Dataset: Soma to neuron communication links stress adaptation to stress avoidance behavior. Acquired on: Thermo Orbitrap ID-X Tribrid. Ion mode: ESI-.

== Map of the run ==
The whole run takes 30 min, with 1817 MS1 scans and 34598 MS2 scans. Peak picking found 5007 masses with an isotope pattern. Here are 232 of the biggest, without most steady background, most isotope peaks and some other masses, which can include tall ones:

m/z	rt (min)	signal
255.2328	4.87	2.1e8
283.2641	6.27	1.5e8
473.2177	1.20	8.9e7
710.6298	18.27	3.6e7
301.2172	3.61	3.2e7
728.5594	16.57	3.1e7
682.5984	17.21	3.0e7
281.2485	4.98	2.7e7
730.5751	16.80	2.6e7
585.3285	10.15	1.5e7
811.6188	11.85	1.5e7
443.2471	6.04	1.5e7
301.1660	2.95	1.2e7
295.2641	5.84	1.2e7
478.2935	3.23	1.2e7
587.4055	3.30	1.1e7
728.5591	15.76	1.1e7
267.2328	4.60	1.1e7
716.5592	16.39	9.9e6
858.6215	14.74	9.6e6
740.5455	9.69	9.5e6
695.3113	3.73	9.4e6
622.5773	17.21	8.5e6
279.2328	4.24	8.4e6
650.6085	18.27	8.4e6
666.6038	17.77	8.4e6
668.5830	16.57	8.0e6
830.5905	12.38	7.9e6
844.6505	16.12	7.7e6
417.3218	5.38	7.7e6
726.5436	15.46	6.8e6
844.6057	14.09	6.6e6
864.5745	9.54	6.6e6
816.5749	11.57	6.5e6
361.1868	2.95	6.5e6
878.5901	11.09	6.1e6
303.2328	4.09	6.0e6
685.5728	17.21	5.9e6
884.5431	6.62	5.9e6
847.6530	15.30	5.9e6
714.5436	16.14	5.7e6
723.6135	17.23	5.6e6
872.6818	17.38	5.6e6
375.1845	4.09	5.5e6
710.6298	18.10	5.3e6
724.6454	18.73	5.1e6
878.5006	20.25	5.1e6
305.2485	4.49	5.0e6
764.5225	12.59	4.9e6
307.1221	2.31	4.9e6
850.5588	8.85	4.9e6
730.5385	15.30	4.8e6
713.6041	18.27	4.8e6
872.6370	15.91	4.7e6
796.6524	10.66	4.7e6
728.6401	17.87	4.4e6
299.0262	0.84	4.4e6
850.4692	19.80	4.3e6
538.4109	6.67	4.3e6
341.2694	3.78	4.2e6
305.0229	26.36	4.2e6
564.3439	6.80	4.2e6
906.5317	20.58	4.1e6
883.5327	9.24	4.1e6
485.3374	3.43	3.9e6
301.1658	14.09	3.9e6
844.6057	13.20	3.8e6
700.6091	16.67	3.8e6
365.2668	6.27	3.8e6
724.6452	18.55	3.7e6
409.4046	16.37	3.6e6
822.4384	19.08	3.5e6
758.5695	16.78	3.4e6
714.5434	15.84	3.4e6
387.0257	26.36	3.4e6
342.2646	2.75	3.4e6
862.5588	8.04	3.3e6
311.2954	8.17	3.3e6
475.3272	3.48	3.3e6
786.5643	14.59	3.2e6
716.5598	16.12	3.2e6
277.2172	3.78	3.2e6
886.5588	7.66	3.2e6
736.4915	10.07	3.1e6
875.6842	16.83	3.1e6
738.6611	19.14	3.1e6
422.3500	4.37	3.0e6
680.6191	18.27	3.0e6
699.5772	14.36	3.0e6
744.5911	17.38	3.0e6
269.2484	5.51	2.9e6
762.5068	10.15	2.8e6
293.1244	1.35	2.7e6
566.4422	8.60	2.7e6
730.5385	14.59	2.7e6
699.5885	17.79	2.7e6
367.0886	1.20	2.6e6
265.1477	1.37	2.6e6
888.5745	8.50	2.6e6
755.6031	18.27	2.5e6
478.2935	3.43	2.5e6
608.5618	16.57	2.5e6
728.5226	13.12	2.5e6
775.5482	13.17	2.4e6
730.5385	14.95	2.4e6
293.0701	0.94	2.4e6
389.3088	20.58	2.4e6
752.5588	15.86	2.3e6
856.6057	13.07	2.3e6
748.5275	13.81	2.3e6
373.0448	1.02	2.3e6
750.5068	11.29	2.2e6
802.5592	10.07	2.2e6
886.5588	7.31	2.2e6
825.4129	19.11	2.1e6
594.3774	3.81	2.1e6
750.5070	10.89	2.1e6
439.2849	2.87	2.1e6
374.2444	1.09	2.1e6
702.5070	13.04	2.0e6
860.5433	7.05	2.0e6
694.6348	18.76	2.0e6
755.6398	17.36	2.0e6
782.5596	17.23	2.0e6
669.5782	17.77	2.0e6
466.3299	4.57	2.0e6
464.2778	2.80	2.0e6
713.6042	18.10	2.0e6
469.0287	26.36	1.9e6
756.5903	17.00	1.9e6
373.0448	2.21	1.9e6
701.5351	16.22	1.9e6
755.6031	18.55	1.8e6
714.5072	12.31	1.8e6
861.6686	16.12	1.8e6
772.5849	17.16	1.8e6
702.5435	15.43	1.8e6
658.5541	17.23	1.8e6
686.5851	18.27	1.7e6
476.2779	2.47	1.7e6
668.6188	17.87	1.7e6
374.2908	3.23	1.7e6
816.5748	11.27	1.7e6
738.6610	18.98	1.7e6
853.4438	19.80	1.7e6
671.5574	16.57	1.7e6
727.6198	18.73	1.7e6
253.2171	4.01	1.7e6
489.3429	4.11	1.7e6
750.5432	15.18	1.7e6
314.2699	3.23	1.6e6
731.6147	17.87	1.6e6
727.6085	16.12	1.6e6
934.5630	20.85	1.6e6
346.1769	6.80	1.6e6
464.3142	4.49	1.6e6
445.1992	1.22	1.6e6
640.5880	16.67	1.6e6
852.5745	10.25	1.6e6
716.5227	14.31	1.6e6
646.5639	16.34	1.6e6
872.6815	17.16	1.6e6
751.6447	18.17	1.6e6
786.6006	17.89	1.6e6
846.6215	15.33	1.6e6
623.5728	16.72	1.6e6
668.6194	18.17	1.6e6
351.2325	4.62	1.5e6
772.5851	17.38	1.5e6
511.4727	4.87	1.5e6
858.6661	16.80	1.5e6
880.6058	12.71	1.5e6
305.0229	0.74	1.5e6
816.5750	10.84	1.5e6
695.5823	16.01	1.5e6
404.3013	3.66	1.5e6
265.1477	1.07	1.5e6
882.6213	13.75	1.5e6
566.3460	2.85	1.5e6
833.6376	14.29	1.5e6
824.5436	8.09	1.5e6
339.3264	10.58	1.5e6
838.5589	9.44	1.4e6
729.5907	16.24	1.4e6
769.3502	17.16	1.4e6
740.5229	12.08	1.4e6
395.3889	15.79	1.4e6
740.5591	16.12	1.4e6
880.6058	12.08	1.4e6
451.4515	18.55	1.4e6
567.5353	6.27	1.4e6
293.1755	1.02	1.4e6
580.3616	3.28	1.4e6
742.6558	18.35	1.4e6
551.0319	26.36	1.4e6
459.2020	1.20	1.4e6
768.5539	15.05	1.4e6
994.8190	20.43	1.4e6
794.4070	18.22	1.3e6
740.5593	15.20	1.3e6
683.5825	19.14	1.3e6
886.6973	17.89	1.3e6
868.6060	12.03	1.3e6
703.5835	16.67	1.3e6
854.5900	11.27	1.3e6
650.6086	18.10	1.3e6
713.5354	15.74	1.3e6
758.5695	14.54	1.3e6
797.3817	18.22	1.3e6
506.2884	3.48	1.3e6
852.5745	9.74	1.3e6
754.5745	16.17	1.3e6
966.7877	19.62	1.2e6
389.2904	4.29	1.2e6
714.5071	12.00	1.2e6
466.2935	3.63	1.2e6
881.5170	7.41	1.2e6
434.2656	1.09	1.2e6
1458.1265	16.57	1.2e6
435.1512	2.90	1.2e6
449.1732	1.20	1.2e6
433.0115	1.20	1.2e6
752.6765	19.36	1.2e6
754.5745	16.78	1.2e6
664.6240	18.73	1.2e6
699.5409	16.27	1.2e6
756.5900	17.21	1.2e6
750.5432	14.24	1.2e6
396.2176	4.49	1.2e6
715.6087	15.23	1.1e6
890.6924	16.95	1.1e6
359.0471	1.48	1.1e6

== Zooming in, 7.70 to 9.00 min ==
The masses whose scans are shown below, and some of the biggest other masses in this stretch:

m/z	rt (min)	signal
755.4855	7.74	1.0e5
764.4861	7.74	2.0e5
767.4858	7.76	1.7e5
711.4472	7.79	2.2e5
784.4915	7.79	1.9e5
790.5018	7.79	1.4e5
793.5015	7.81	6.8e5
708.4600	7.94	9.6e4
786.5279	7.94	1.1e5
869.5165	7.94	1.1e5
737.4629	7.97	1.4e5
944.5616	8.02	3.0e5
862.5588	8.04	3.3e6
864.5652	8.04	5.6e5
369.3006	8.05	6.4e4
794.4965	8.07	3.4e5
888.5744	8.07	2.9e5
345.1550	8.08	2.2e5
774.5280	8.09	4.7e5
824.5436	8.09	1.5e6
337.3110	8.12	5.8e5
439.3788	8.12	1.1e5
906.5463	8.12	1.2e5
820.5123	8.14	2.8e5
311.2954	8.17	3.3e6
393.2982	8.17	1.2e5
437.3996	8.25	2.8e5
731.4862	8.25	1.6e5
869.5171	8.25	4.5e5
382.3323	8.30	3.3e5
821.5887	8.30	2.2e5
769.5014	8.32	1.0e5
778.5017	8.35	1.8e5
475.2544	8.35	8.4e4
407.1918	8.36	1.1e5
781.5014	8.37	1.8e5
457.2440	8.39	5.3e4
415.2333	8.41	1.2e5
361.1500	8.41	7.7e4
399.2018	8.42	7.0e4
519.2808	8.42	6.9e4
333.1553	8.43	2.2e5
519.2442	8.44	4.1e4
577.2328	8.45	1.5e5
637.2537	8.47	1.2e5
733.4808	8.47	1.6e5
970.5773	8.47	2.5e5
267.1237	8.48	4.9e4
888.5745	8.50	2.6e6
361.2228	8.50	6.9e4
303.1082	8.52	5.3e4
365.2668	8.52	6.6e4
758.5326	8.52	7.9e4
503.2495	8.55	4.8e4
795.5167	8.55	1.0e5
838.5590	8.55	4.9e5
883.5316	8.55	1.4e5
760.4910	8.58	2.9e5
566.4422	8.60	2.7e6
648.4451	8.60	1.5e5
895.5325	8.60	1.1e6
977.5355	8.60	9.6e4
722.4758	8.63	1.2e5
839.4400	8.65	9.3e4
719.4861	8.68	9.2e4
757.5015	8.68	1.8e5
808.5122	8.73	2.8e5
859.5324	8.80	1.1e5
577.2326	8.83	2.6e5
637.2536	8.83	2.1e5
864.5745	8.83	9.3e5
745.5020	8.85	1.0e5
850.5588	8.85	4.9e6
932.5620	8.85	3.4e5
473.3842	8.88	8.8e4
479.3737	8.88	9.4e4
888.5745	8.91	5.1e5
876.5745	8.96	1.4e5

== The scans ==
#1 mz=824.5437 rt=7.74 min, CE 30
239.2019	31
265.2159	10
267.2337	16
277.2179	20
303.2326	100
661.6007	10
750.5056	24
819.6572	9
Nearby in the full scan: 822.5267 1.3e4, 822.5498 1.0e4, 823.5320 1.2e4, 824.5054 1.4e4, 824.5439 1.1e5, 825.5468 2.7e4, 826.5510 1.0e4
Fragments are those of a phosphatidylcholine. Mass fits PC 15:1_20:4, C43H76NO8P, as [M+CH3COO]-.
Fragment ions:
  m/z 239.2019 C15H27O2-
  m/z 267.2337 C17H31O2-
  m/z 277.2179 C18H29O2-
  m/z 303.2326 C20H31O2-

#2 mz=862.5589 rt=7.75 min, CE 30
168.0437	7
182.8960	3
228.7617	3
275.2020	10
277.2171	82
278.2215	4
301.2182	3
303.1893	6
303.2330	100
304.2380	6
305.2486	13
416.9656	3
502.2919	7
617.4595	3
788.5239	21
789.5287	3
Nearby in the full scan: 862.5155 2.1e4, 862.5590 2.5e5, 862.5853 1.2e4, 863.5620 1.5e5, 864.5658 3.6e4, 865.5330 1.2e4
The fragments point to phosphatidylcholine: PC 18:3_20:4, C46H78NO8P, [M+CH3COO]-.
Fragment ions:
  m/z 168.0437 C4H11NO4P-
  m/z 275.2020 C18H27O2-
  m/z 277.2171 C18H29O2-
  m/z 303.2330 C20H31O2-
  m/z 305.2486 C20H33O2-
  m/z 788.5239 C45H75NO8P- (C3H6O2 lost)

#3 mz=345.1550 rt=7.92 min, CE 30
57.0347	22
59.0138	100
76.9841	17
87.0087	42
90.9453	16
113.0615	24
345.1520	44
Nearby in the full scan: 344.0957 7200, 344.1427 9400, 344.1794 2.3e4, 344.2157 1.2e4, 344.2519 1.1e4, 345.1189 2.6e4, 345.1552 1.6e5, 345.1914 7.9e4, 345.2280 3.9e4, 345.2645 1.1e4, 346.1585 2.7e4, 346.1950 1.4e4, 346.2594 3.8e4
Composition C16H25O8-; not identified further. (p = 0.97).
Fragment ions:
  m/z 57.0347 C3H5O-
  m/z 59.0138 C2H3O2-
  m/z 87.0087 C3H3O3-
  m/z 113.0615 C6H9O2-
  m/z 345.1520 C16H25O8- precursor

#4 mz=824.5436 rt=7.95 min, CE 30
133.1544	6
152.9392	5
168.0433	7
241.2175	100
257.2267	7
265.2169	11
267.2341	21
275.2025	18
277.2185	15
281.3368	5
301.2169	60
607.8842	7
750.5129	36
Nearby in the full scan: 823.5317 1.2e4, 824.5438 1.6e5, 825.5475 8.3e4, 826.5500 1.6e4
Ion C45H79NO10P-, likely [M+CH3COO]- of C43H76NO8P; structure open. (p = 0.95). Class: Glycerophospholipids.
Fragment ions:
  m/z 168.0433 C4H11NO4P-
  m/z 241.2175 C15H29O2-
  m/z 257.2267 C19H29-
  m/z 265.2169 C17H29O2-
  m/z 275.2025 C18H27O2-
  m/z 301.2169 C20H29O2-

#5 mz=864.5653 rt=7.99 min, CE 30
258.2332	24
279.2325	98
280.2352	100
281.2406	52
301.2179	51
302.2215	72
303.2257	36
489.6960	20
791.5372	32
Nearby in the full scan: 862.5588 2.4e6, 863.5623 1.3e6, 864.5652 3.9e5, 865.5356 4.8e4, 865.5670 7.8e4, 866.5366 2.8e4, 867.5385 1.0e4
Best ion formula, uncertain: C48H81NO10P-. What was isolated is the M+2 isotope of that ion.

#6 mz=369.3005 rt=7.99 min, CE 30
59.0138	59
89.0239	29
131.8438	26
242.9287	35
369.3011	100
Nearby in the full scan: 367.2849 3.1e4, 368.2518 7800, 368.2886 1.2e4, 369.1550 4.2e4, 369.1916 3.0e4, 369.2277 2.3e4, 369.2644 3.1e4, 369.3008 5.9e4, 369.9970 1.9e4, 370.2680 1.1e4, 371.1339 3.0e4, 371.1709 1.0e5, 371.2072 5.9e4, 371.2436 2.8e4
Composition C22H41O4-; not identified further. (p = 0.99).
Fragment ions:
  m/z 59.0138 C2H3O2-
  m/z 89.0239 C3H5O3-
  m/z 369.3011 C22H41O4- precursor

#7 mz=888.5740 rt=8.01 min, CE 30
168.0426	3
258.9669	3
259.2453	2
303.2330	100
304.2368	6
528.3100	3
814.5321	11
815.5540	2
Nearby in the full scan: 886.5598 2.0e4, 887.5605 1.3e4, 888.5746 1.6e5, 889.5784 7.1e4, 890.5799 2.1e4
Composition C50H83NO10P-; not identified further. (p = 1.00). Class: Glycerophospholipids.
Fragment ions:
  m/z 303.2330 C20H31O2-

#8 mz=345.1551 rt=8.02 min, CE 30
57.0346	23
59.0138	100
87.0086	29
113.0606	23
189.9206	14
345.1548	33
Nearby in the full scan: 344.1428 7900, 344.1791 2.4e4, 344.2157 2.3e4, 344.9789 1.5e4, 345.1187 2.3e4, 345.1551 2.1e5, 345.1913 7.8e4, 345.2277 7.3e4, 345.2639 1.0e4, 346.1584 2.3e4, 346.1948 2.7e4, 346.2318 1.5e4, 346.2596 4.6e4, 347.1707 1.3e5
Composition C16H25O8-; not identified further. (p = 0.97).
Fragment ions:
  m/z 57.0346 C3H5O-
  m/z 59.0138 C2H3O2-
  m/z 87.0086 C3H3O3-
  m/z 113.0606 C6H9O2-
  m/z 345.1548 C16H25O8- precursor

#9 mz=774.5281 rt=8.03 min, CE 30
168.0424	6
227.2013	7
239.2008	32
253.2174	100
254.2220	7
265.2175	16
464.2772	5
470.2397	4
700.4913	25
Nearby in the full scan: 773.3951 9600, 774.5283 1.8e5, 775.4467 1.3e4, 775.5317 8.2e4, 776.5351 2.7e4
Fragments are those of a phosphatidylcholine. Mass fits PC 15:1_16:1, C39H74NO8P, as [M+CH3COO]-.
Fragment ions:
  m/z 168.0424 C4H11NO4P-
  m/z 227.2013 C14H27O2-
  m/z 239.2008 C15H27O2-
  m/z 253.2174 C16H29O2-
  m/z 265.2175 C17H29O2-
  m/z 464.2772 C22H43NO7P-
  m/z 700.4913 C38H71NO8P- (C3H6O2 lost)

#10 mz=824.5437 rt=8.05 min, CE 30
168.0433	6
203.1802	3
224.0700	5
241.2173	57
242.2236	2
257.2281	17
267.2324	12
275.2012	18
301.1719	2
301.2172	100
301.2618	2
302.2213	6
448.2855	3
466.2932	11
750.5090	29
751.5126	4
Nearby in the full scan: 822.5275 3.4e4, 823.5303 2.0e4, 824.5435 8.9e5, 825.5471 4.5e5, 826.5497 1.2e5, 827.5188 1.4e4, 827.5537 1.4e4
Fragments are those of a phosphatidylcholine. Mass fits PC 15:0_20:5, C43H76NO8P, as [M+CH3COO]-.
Fragment ions:
  m/z 168.0433 C4H11NO4P-
  m/z 224.0700 C7H15NO5P-
  m/z 241.2173 C15H29O2-
  m/z 257.2281 C19H29-
  m/z 267.2324 C17H31O2-
  m/z 275.2012 C18H27O2-
  m/z 301.2172 C20H29O2-
  m/z 466.2932 C22H45NO7P-
  m/z 750.5090 C42H73NO8P- (C3H6O2 lost)

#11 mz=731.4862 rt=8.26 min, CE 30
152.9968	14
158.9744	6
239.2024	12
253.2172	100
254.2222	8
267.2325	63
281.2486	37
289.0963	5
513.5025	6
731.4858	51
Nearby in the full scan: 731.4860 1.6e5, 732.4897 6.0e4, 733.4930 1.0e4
[M-H]- of PG 16:1_17:1, C39H73O10P (rule-based lipid annotation).
Fragment ions:
  m/z 152.9968 C3H6O5P-
  m/z 239.2024 C15H27O2-
  m/z 253.2172 C16H29O2-
  m/z 267.2325 C17H31O2-
  m/z 281.2486 C18H33O2-
  m/z 731.4858 C39H72O10P- precursor

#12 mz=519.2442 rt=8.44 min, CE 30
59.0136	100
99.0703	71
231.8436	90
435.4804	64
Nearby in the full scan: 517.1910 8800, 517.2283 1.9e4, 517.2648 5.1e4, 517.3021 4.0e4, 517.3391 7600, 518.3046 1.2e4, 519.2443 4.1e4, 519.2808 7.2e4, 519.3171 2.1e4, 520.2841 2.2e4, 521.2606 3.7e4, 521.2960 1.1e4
Best ion formula, uncertain: C24H39O12-. This ion alone may not settle the call. Much of the strong signal is not assigned to this ion. The spectrum may be mixed.

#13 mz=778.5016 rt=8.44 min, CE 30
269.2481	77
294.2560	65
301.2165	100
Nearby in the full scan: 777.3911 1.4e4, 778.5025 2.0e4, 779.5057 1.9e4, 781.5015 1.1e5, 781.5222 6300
Best ion formula, uncertain: C43H73NO9P-. (p = 0.65).
Fragment ions:
  m/z 269.2481 C17H33O2-
  m/z 301.2165 C20H29O2-

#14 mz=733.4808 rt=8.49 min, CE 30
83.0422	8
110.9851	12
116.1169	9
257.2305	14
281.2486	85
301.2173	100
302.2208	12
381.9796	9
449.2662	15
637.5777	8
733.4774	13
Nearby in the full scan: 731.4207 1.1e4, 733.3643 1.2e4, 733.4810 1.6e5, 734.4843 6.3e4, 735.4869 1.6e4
Ion C42H70O8P-, likely [M-H]- of C42H71O8P; structure open. (p = 0.98).
Structure candidates for C42H71O8P [M-H]-, most likely first:
  0.47 CCC=CCC=CCC=CCC=CCC=CCCCC(=O)OC(COC(=O)CCCCCCCC=CCCCCCCCC)COP(=O)(O)OC
  0.04 CCC=CCC=CCC=CCC=CCC=CCCCC(=O)OCC(COP(=O)(O)OC)OC(=O)CCCCCCCC=CCCCCCCCC (in silico)
  0.49 none of these
Fragment ions:
  m/z 110.9851 CH4O4P-
  m/z 281.2486 C18H33O2-
  m/z 301.2173 C20H29O2-
  m/z 449.2662 C22H42O7P-
  m/z 733.4774 C42H70O8P- precursor

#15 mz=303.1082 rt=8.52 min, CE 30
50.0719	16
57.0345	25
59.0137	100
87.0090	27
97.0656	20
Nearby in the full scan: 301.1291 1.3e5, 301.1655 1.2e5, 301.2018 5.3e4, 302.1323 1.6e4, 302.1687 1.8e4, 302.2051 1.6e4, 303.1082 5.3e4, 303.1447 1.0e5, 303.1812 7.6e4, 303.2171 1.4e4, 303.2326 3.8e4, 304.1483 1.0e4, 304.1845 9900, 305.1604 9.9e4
Best ion formula, uncertain: C13H19O8-. (p = 0.90) The spectrum may be mixed.
Fragment ions:
  m/z 57.0345 C3H5O-
  m/z 59.0137 C2H3O2-
  m/z 87.0090 C3H3O3-
  m/z 97.0656 C6H9O-

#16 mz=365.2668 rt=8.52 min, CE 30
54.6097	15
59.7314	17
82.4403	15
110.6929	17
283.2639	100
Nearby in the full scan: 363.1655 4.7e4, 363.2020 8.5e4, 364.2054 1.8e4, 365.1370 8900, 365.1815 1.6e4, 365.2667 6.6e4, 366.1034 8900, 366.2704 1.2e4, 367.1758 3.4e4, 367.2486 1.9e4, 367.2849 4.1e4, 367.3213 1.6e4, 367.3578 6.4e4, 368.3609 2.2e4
Best ion formula, uncertain: C20H38NaO4-. This ion alone may not settle the call. (p = 0.78).
Fragment ions:
  m/z 283.2639 C18H35O2- (C2H3NaO2 lost)

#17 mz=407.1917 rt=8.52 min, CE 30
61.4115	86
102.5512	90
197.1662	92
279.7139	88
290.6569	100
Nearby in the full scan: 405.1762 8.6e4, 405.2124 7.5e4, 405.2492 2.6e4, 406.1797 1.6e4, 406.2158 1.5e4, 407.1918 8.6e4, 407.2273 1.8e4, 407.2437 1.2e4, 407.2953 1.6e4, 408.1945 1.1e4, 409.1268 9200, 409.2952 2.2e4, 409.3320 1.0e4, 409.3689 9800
Best ion formula, uncertain: C18H31O10-. A better scan would help confirm this. Much of the strong signal is not assigned to this ion.

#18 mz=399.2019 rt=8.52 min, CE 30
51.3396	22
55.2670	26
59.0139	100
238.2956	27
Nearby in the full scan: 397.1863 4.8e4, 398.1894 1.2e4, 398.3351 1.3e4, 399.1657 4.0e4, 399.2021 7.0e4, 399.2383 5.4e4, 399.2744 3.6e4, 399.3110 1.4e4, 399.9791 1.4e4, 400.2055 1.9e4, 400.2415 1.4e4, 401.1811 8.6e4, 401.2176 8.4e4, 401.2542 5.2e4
Best ion formula, uncertain: C20H31O8-. A better scan would help confirm this. (p = 0.89) The spectrum may be mixed.
Fragment ions:
  m/z 59.0139 C2H3O2-

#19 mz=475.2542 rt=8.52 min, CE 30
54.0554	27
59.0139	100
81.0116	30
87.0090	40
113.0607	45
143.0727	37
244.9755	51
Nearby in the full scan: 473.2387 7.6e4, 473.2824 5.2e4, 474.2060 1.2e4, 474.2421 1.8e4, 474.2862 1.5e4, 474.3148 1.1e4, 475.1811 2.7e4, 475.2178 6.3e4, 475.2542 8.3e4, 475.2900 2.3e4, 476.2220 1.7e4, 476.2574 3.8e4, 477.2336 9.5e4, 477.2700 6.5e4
Best ion formula, uncertain: C23H39O10-. A better scan would help confirm this. (p = 0.85) The spectrum may be mixed.
Fragment ions:
  m/z 59.0139 C2H3O2-
  m/z 87.0090 C3H3O3-
  m/z 113.0607 C6H9O2-

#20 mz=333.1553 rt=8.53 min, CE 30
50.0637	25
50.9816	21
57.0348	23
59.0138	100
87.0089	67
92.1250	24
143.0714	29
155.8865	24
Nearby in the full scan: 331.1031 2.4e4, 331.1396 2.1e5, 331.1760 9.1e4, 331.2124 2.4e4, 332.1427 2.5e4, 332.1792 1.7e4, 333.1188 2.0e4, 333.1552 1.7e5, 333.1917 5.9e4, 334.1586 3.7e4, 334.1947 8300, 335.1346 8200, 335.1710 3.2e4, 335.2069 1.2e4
Composition C15H25O8-; not identified further. A better scan would help confirm this. (p = 0.96).
Fragment ions:
  m/z 57.0348 C3H5O-
  m/z 59.0138 C2H3O2-
  m/z 87.0089 C3H3O3-
  m/z 143.0714 C7H11O3-

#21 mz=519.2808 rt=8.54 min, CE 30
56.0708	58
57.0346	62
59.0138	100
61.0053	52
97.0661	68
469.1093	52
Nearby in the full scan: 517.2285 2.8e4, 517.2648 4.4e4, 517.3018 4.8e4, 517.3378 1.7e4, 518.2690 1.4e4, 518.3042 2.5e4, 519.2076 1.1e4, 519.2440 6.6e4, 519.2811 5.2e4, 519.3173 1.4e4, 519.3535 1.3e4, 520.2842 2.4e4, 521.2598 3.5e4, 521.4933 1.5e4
Best ion formula, uncertain: C25H43O11-. A better scan would help confirm this. (p = 0.71) The spectrum may be mixed.
Fragment ions:
  m/z 57.0346 C3H5O-
  m/z 59.0138 C2H3O2-
  m/z 97.0661 C6H9O-

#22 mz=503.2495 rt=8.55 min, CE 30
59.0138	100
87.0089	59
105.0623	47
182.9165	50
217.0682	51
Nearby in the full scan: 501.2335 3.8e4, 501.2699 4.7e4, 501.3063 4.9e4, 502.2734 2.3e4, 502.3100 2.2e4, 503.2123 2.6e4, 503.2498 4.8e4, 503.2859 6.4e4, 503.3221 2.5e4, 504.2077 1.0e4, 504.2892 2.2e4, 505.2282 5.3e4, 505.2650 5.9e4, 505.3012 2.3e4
Best ion formula, uncertain: C24H39O11-. This ion alone may not settle the call. (p = 0.70) The spectrum may be mixed.
Fragment ions:
  m/z 59.0138 C2H3O2-
  m/z 87.0089 C3H3O3-

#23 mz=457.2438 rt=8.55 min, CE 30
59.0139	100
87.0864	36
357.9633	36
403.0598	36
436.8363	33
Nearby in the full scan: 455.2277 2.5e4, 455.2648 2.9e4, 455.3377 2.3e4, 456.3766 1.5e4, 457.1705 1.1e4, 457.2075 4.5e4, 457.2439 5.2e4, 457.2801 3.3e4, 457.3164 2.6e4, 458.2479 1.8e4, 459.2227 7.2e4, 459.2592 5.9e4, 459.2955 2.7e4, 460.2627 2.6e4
Best ion formula, uncertain: C23H37O9-. A better scan would help confirm this. Much of the strong signal is not assigned to this ion. The spectrum may be mixed.

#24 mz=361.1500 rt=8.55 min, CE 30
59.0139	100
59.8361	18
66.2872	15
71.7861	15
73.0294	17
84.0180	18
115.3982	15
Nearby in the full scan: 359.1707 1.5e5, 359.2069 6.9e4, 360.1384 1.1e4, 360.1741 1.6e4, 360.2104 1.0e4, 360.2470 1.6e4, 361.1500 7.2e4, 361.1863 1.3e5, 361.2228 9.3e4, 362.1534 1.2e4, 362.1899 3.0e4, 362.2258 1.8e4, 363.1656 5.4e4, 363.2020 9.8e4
Composition C16H25O9-; not identified further. (p = 0.95) The spectrum may be mixed.
Fragment ions:
  m/z 59.0139 C2H3O2-
  m/z 73.0294 C3H5O2-

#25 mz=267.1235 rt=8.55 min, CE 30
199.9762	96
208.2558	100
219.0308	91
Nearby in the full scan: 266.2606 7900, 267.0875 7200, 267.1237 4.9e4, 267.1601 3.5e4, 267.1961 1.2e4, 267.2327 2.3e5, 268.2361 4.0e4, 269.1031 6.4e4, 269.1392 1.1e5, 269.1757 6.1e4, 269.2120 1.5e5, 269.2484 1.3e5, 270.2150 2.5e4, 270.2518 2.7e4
Best ion formula, uncertain: C14H19O5-. This ion alone may not settle the call. The spectrum may be mixed.

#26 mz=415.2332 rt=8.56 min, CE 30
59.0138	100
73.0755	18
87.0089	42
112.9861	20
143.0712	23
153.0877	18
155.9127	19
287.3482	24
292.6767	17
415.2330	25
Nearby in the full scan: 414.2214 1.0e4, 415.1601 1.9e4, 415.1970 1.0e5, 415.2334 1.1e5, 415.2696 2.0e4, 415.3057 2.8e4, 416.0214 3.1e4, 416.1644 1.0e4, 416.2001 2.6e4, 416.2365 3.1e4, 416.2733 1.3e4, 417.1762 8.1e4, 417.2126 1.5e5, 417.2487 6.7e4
Best ion formula, uncertain: C21H35O8-. A better scan would help confirm this. (p = 0.87) The spectrum may be mixed.
Fragment ions:
  m/z 59.0138 C2H3O2-
  m/z 87.0089 C3H3O3-
  m/z 143.0712 C7H11O3-
  m/z 415.2330 C21H35O8- precursor

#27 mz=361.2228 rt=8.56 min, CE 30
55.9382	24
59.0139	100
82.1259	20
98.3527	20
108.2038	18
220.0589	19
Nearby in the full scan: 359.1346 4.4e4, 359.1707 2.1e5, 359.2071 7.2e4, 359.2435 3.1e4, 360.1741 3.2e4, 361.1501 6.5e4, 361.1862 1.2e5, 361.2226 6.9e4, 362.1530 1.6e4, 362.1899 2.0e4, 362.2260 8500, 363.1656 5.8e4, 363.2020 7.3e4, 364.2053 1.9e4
Best ion formula, uncertain: C18H33O7-. (p = 0.79) The spectrum may be mixed.
Fragment ions:
  m/z 59.0139 C2H3O2-

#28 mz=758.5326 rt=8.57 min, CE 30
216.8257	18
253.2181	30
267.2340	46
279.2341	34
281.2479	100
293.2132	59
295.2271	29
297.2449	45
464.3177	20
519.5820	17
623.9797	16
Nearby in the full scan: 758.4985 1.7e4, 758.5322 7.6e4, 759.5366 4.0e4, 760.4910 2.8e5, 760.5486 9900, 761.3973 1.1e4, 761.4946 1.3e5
Best ion formula, uncertain: C41H77NO9P-. (p = 0.62).
Fragment ions:
  m/z 253.2181 C16H29O2-
  m/z 281.2479 C18H33O2-
  m/z 293.2132 C18H29O3-
  m/z 295.2271 C18H31O3-

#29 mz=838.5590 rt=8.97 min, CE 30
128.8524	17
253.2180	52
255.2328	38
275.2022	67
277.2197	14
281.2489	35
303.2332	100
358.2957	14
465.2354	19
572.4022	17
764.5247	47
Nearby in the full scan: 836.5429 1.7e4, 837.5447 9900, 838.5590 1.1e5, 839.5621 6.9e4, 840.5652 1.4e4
[M+CH3COO]- of PC 36:5, C44H78NO8P (rule-based lipid annotation).
Fragment ions:
  m/z 253.2180 C16H29O2-
  m/z 255.2328 C16H31O2-
  m/z 275.2022 C18H27O2-
  m/z 281.2489 C18H33O2-
  m/z 303.2332 C20H31O2-
  m/z 358.2957 C20H40NO4-
  m/z 764.5247 C43H75NO8P- (C3H6O2 lost)

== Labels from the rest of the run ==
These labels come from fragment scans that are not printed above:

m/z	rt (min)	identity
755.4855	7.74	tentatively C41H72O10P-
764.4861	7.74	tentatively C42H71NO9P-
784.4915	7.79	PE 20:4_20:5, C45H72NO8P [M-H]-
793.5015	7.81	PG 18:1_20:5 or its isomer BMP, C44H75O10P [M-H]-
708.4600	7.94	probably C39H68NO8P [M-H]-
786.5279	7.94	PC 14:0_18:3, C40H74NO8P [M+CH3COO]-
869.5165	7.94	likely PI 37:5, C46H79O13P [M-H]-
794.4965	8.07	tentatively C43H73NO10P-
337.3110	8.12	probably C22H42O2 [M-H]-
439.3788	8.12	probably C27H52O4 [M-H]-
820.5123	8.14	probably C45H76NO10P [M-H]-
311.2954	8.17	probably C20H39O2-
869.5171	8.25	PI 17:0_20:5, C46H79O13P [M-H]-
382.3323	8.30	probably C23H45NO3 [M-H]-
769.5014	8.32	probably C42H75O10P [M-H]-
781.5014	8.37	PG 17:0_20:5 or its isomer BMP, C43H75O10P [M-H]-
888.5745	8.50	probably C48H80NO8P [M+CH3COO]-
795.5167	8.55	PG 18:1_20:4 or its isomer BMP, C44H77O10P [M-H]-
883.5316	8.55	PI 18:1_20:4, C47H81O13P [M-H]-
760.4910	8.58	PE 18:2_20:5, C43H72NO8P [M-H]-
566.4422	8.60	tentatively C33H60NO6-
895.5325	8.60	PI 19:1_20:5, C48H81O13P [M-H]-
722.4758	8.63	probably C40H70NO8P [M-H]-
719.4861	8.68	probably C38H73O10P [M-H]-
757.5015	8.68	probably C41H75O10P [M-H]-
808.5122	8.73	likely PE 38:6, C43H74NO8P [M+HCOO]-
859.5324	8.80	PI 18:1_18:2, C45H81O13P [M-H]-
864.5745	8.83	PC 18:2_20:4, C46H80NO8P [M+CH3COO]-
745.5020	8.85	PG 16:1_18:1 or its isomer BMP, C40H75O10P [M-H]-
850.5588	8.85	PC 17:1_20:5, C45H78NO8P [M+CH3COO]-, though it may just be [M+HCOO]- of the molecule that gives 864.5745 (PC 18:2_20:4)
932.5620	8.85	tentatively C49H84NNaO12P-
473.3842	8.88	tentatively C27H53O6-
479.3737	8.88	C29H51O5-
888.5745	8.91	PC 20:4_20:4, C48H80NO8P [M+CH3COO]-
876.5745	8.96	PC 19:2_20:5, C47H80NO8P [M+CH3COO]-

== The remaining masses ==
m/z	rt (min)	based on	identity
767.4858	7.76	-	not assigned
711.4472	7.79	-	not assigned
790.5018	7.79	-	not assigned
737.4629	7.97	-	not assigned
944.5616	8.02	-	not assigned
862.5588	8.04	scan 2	PC 18:3_20:4, C46H78NO8P [M+CH3COO]-
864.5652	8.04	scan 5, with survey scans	probably an isotope peak of 862.5588
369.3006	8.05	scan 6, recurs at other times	C22H41O4- (perhaps background, or a peak's tail)
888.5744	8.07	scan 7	C50H83NO10P-
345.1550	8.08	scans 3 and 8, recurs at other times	C16H25O8- (perhaps background, or a peak's tail)
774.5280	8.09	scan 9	PC 15:1_16:1, C39H74NO8P [M+CH3COO]-
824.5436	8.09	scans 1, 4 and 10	PC 15:1_20:4, C43H76NO8P [M+CH3COO]-
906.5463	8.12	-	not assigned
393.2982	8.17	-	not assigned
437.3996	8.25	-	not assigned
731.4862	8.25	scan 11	PG 16:1_17:1 or its isomer BMP, C39H73O10P [M-H]-
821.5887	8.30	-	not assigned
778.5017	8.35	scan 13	tentatively C43H73NO9P-
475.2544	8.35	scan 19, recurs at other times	tentatively C23H39O10- (the spectrum may be mixed) (perhaps background, or a peak's tail)
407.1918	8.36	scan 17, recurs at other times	tentatively C18H31O10- (the spectrum may be mixed) (perhaps background, or a peak's tail)
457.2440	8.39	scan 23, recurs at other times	tentatively C23H37O9- (the spectrum may be mixed) (perhaps background, or a peak's tail)
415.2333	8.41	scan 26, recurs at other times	tentatively C21H35O8- (the spectrum may be mixed) (perhaps background, or a peak's tail)
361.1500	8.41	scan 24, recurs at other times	C16H25O9- (the spectrum may be mixed) (perhaps background, or a peak's tail)
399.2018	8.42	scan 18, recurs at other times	tentatively C20H31O8- (the spectrum may be mixed) (perhaps background, or a peak's tail)
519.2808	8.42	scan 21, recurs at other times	tentatively C25H43O11- (the spectrum may be mixed) (perhaps background, or a peak's tail)
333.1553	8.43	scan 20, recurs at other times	probably C15H25O8- (perhaps background, or a peak's tail)
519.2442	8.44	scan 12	tentatively C24H39O12- (the spectrum may be mixed)
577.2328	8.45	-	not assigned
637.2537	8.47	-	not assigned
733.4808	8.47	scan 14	probably C42H71O8P [M-H]-
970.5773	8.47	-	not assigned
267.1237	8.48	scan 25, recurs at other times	tentatively C14H19O5- (the spectrum may be mixed) (perhaps background, or a peak's tail)
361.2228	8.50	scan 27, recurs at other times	tentatively C18H33O7- (the spectrum may be mixed) (perhaps background, or a peak's tail)
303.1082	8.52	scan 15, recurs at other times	tentatively C13H19O8- (the spectrum may be mixed) (perhaps background, or a peak's tail)
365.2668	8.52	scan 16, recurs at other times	tentatively C20H38NaO4- (perhaps background, or a peak's tail)
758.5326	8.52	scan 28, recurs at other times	tentatively C41H77NO9P- (perhaps background, or a peak's tail)
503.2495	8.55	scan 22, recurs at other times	tentatively C24H39O11- (the spectrum may be mixed) (perhaps background, or a peak's tail)
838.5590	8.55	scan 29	PC 36:5, C44H78NO8P [M+CH3COO]-
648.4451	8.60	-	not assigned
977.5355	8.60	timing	probably [M-H+CH3COONa]- of the molecule that gives 895.5325 (PI 19:1_20:5)
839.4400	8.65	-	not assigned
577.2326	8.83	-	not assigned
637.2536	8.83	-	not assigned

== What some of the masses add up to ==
- At 8.60 min, 2 masses probably come from one molecule, PI 19:1_20:5 (C48H81O13P): 895.5325 [M-H]- and 977.5355 [M-H+CH3COONa]-.